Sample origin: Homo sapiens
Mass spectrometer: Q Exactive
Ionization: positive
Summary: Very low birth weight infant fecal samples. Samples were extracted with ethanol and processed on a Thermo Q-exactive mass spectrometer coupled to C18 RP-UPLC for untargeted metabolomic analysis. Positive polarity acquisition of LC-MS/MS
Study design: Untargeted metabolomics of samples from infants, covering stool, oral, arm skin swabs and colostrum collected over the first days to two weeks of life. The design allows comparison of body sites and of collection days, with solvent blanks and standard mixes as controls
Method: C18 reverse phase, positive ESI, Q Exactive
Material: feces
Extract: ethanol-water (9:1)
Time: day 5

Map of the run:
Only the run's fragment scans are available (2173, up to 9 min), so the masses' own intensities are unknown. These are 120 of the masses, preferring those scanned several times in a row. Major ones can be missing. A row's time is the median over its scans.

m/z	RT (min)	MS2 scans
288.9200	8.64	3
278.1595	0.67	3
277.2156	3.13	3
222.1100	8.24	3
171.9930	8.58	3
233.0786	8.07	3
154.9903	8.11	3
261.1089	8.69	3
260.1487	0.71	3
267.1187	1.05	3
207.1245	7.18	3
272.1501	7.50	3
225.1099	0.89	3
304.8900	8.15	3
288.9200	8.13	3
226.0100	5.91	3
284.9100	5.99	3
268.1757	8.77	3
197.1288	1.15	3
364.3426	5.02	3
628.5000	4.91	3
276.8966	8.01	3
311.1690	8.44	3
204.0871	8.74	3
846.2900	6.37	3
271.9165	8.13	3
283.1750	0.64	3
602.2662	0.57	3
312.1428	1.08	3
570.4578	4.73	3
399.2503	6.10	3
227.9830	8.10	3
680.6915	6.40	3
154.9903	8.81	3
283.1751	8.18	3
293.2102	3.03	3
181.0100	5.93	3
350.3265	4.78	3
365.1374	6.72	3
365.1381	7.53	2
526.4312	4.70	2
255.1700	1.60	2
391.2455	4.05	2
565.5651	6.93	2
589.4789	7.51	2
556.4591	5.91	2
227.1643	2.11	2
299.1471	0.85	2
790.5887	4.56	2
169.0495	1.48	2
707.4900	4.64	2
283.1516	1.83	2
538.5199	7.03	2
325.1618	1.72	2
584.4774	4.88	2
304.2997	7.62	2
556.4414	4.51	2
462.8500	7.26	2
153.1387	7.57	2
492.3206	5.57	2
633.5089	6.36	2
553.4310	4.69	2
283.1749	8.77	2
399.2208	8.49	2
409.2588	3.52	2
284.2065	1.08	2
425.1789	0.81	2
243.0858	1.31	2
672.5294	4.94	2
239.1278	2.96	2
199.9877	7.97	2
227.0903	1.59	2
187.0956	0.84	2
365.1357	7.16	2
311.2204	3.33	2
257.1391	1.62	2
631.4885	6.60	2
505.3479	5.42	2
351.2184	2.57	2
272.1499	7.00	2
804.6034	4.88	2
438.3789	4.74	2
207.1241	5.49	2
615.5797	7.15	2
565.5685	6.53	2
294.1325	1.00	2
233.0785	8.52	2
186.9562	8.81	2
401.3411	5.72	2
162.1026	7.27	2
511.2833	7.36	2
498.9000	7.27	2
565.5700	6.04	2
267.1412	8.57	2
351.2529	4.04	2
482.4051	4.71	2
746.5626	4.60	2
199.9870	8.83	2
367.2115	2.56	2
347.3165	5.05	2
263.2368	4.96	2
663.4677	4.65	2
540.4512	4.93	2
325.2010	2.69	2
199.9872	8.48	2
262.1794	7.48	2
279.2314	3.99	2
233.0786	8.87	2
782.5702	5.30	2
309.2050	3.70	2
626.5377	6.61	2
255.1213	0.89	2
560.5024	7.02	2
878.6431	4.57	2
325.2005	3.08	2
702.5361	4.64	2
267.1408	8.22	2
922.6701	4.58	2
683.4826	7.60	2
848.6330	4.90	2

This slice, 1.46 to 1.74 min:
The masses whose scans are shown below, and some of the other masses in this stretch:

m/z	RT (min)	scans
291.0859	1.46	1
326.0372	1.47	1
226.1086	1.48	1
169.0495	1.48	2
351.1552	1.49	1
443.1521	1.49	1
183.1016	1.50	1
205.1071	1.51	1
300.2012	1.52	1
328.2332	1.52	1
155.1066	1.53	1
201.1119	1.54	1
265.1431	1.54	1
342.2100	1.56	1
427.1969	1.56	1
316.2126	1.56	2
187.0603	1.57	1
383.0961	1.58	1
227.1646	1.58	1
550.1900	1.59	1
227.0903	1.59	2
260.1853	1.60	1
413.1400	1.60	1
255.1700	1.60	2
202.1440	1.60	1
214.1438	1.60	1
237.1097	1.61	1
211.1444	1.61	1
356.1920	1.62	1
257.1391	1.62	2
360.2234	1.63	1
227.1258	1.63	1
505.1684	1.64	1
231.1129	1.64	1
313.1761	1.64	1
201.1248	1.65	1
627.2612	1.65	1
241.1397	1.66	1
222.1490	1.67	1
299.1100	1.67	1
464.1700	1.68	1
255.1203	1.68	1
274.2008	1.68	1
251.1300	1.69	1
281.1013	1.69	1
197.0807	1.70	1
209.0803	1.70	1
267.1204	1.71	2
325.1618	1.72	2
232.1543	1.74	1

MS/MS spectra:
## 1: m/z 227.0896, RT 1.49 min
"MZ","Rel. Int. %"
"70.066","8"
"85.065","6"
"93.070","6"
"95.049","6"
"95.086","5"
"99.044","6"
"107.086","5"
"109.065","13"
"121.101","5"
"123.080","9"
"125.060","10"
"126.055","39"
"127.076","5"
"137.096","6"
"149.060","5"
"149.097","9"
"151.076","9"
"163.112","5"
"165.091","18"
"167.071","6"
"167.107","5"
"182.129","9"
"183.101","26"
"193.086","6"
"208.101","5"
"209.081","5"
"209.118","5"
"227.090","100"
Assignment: Precursor loses CO2 to 183.101. Low-mass fragments fit 107.086 C8H11+, 95.086 C7H11+, 70.066 C4H8N+. Often a marker: 70.066 (proline immonium); isomers are possible.

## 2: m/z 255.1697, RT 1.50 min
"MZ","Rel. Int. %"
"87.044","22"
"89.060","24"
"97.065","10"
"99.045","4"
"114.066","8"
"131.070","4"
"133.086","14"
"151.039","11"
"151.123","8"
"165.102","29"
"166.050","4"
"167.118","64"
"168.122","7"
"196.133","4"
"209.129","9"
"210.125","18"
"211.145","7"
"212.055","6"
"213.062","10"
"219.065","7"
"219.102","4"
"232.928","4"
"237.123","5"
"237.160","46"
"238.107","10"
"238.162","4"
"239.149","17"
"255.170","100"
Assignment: Ion formula probably C13H23N2O3+. (p = 0.59)

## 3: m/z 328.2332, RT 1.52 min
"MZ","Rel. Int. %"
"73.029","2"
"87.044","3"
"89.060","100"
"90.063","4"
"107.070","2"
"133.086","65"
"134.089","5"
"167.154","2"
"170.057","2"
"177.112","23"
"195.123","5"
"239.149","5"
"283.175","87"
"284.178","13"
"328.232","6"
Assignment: Precursor loses C2H7N to 283.175. [M+NH4]+ of C14H30O7; best candidate, uncertain: CCOCCOCCOCCOCCOCCOCCO. (p = 0.62).
Structure candidates for C14H30O7 [M+NH4]+, most likely first: CCOCCOCCOCCOCCOCCOCCO 62%; something else 38%

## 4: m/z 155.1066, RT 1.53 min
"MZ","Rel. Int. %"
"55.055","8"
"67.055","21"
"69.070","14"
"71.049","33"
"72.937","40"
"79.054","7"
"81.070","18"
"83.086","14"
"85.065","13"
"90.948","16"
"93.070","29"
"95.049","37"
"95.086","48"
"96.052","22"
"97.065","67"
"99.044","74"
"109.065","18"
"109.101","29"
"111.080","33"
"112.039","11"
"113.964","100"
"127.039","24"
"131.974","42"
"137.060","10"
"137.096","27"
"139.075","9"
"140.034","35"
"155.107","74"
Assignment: Precursor loses H2O to 137.096, CH2O2 to 109.101, C4H8 to 99.044, C2H4O2 to 95.086. The ion is C9H15O2+. Possibly formed in the source. (p = 1.00)

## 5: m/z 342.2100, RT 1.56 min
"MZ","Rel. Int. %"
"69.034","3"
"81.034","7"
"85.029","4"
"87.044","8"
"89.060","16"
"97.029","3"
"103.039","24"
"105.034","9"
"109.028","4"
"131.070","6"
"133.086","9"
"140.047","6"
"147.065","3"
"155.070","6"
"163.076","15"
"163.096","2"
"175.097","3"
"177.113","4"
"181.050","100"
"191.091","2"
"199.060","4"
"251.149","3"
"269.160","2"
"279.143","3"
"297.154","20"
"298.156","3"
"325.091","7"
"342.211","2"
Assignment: Precursor loses C2H7N to 297.154. C14H32NO8+; most likely C14H28O8 as [M+NH4]+. No structure assigned. (p = 0.85).
Structure candidates for C14H28O8 [M+NH4]+, most likely first: CCOC(=O)COCCOCCOCCOCCOCCO 12%; something else 88%

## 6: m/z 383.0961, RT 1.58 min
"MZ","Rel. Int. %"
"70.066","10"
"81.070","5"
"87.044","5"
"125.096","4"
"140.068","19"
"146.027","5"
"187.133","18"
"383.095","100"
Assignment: Low-mass fragments fit 87.044 C4H7O2+, 81.070 C6H9+, 70.066 C4H8N+. Often a marker: 70.066 (proline immonium); isomers are possible.

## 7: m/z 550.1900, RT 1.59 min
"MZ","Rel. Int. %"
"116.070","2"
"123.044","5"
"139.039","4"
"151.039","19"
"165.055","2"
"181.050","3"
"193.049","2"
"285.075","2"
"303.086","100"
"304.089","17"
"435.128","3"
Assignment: Ranked ion formulas (unconfirmed): C26H32NO12+, score 0.29.

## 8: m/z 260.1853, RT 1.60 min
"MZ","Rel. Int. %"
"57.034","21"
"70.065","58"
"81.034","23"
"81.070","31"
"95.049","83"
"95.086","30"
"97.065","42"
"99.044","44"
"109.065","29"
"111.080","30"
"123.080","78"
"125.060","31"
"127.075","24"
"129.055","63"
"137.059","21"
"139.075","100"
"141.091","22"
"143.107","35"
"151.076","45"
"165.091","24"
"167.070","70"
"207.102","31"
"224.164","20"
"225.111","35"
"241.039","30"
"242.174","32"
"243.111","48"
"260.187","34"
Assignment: Precursor loses H2O to 242.174, 2 H2O to 224.164. The ion is C13H26NO4+. A better scan would help confirm this. (p = 0.94)

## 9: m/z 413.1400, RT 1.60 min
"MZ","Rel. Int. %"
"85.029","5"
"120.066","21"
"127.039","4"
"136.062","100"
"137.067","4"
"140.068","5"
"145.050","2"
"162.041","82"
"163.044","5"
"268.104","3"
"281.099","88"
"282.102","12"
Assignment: Fragment formulas: 162.041 C6H4N5O+, 136.062 C5H6N5+. Putatively N6-Threonylcarbamoyladenosine (C15H20N6O8, [M+H]+): CC(O)C(NC(=O)Nc1ncnc2c1ncn2C1OC(CO)C(O)C1O)C(=O)O

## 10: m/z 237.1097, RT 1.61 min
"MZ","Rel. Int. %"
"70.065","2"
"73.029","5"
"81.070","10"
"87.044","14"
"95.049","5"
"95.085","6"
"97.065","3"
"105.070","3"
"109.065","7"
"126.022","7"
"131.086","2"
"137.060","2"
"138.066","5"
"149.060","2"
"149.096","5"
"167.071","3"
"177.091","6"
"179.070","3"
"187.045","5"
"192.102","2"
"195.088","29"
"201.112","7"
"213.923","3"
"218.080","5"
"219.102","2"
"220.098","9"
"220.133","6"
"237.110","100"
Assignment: C11H18NaO4+; most likely C11H18O4 as [M+Na]+. No structure assigned. A better scan would help confirm this. (p = 0.81)

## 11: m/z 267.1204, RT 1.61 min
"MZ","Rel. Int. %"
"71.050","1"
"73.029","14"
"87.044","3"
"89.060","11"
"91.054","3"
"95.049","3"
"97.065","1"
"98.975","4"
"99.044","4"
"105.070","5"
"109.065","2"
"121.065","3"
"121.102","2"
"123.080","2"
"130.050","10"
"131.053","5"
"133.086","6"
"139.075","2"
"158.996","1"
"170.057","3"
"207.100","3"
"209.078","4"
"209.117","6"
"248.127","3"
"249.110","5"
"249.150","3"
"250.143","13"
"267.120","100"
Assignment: Precursor loses H2O to 249.110, C2H4O2 to 207.100. C12H20NaO5+; most likely C12H20O5 as [M+Na]+. No structure assigned. A better scan would help confirm this. (p = 0.81)

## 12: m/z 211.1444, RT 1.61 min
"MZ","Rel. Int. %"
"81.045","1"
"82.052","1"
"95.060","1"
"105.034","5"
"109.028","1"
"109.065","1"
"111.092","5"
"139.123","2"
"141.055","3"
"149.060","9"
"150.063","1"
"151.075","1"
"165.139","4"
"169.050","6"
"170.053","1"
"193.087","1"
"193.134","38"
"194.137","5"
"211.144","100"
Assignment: Fragments: 193.134 C11H17N2O+, 165.139 C10H17N2+, 111.092 C6H11N2+, 105.034 C7H5O+. C11H19N2O2+; most likely C11H18N2O2 as [M+H]+. No structure assigned. (p = 0.94).
Structure candidates for C11H18N2O2 [M+H]+, most likely first: 8-(1H-imidazol-5-yl)octanoic acid, O=C(O)CCCCCCCc1cnc[nH]1 21%; something else 79%

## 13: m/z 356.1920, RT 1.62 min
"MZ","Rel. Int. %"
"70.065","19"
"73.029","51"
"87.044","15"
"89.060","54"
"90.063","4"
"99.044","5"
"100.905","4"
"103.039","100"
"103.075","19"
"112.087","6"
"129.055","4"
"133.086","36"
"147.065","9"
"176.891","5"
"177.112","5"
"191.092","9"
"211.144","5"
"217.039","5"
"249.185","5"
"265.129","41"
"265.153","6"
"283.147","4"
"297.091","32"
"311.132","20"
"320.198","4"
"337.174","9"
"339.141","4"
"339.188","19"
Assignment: Precursor loses C3H9NO2 to 265.129. Assigned ions: 103.039 C4H7O3+, 89.060 C4H9O2+. Ion formula probably C14H30NO9+. (p = 0.69)

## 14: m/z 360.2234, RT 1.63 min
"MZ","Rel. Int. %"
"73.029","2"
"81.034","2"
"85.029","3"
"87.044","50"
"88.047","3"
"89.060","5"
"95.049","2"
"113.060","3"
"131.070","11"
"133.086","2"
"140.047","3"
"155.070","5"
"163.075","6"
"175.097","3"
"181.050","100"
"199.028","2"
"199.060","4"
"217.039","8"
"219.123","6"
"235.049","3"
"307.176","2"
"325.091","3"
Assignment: Fragments: 181.050 C9H9O4+, 163.075 C10H11O2+, 131.070 C6H11O3+, 87.044 C4H7O2+. Ion formula probably C14H34NO9+. (p = 0.58)

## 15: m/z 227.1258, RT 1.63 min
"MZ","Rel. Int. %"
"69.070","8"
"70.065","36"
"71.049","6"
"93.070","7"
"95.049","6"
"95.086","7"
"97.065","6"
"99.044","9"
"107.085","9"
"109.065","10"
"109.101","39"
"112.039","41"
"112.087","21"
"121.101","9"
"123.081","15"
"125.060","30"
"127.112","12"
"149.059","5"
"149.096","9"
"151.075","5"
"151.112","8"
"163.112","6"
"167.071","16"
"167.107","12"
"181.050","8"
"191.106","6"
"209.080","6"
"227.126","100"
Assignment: Low-mass fragments fit 121.101 C9H13+, 107.085 C8H11+, 70.065 C4H8N+, 69.070 C5H9+. Often a marker: 70.065 (proline immonium); isomers are possible.

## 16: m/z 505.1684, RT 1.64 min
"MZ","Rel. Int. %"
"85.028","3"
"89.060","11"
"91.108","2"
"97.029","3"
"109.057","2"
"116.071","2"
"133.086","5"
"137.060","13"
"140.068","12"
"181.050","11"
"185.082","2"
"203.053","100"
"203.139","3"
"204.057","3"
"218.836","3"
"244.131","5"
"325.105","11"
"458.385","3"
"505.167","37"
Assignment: Precursor loses C6H12O6 to 325.105. [M+Na]+ of C23H30O11; a weak lead is Hovetrichoside A, COc1cc(C(CO)C(OC2OC(CO)C(O)C(O)C2O)c2ccc(O)c(OC)c2)ccc1O or something close to it. (p = 0.59)

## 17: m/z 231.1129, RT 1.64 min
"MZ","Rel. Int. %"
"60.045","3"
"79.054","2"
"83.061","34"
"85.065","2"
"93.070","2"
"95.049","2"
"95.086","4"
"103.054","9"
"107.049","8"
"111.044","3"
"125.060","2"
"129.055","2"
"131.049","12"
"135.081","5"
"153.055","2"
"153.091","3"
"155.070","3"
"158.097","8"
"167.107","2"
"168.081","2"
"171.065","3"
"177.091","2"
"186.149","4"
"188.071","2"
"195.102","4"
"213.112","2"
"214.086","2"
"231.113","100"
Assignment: Assigned ions: 131.049 C9H7O+, 83.061 C4H7N2+. C13H15N2O2+; most likely C13H14N2O2 as [M+H]+. No structure assigned. (p = 0.96).
Structure candidates for C13H14N2O2 [M+H]+, most likely first: 2-(4-methylimidazol-1-yl)-3-phenylpropanoic acid, Cc1cn(C(Cc2ccccc2)C(=O)O)cn1 13%; 2-(2-methylimidazol-1-yl)-3-phenylpropanoic acid, Cc1nccn1C(Cc1ccccc1)C(=O)O 7%; 2-(5-methylimidazol-1-yl)-3-phenylpropanoic acid, Cc1cncn1C(Cc1ccccc1)C(=O)O 5%; something else 75%

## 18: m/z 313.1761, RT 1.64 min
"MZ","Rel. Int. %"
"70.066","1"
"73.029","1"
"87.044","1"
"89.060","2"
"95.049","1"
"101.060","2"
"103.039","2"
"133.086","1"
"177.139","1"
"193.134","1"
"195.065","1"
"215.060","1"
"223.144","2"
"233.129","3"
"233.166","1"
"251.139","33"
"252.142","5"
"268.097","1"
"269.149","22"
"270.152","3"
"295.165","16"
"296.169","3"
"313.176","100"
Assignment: Precursor loses H2O to 295.165. Ion formula probably C15H25N2O5+. (p = 0.68)

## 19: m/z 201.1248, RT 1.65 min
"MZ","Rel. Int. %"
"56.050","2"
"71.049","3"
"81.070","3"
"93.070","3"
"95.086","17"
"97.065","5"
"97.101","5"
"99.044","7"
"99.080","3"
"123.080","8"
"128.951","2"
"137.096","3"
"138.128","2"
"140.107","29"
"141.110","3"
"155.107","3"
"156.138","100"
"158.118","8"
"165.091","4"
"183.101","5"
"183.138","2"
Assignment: The ion is C9H17N2O3+. A better scan would help confirm this. Much of the strong signal is not assigned to this ion.

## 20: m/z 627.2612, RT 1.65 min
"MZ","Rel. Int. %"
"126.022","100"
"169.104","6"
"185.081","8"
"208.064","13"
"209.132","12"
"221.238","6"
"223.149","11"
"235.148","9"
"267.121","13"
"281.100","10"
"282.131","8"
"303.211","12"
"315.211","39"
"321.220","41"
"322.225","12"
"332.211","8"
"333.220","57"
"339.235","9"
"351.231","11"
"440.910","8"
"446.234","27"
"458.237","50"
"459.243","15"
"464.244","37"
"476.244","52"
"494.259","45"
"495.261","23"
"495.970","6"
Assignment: Fragments: 495.261 C23H43O9S+, 446.234 C25H36NO4S+, 126.022 C2H8NO3S+. C26H47N2O11S2+; most likely C26H43NO11S2 as [M+NH4]+. No structure assigned. (p = 0.79)

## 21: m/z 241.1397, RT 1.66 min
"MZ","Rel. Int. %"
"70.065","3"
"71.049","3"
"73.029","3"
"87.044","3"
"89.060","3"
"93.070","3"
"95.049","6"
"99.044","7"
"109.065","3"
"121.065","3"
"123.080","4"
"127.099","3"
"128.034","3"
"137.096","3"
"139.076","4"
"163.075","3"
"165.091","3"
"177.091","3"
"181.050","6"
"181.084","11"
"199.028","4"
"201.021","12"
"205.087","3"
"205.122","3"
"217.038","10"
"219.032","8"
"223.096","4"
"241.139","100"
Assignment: Low-mass fragments fit 89.060 C4H9O2+, 87.044 C4H7O2+, 73.029 C3H5O2+. Often a marker: 89.060 (polyethylene glycol unit); isomers are possible.

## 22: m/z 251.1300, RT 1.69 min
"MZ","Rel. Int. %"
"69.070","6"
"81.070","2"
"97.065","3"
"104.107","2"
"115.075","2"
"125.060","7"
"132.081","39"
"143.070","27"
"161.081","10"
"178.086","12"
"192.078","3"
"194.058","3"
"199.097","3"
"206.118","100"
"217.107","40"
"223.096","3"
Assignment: Low-mass fragments fit 132.081 C9H10N+, 69.070 C5H9+.

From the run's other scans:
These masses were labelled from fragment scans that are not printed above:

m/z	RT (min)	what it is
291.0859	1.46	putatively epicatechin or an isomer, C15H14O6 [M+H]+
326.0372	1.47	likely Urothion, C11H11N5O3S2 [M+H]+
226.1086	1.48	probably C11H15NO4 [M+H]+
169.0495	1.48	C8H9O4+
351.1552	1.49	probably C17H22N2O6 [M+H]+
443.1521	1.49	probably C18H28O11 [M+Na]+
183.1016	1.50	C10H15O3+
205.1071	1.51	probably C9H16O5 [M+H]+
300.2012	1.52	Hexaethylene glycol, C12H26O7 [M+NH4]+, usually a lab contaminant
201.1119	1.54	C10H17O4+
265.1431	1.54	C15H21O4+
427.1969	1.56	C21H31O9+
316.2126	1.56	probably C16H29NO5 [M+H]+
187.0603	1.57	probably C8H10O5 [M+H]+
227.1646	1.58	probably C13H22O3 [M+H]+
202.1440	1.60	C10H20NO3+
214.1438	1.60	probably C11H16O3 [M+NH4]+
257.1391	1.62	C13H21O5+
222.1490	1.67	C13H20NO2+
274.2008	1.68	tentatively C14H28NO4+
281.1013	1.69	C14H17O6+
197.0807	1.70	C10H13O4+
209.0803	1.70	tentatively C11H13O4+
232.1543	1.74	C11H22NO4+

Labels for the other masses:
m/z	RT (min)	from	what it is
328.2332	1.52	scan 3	tentatively CCOCCOCCOCCOCCOCCOCCO, C14H30O7 [M+NH4]+, usually a lab contaminant
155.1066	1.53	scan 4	C9H15O2+
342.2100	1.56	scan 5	probably C14H28O8 [M+NH4]+
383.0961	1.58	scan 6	no label
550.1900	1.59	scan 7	no label
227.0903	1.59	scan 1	no label
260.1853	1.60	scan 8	probably C13H26NO4+
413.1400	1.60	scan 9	putatively N6-Threonylcarbamoyladenosine, C15H20N6O8 [M+H]+
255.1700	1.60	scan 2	tentatively C13H23N2O3+
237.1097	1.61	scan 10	probably C11H18O4 [M+Na]+
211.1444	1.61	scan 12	probably C11H18N2O2 [M+H]+
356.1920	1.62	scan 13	tentatively C14H30NO9+
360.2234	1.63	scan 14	tentatively C14H34NO9+
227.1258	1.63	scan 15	no label
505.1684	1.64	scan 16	tentatively Hovetrichoside A or an isomer, C23H30O11 [M+Na]+
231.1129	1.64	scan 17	probably C13H14N2O2 [M+H]+
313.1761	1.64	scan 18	tentatively C15H25N2O5+
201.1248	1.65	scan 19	probably C9H17N2O3+ (the spectrum may be mixed)
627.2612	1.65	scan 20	probably C26H43NO11S2 [M+NH4]+
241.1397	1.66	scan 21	no label
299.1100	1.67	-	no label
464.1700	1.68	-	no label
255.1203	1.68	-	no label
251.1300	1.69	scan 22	no label
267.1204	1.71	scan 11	probably C12H20O5 [M+Na]+
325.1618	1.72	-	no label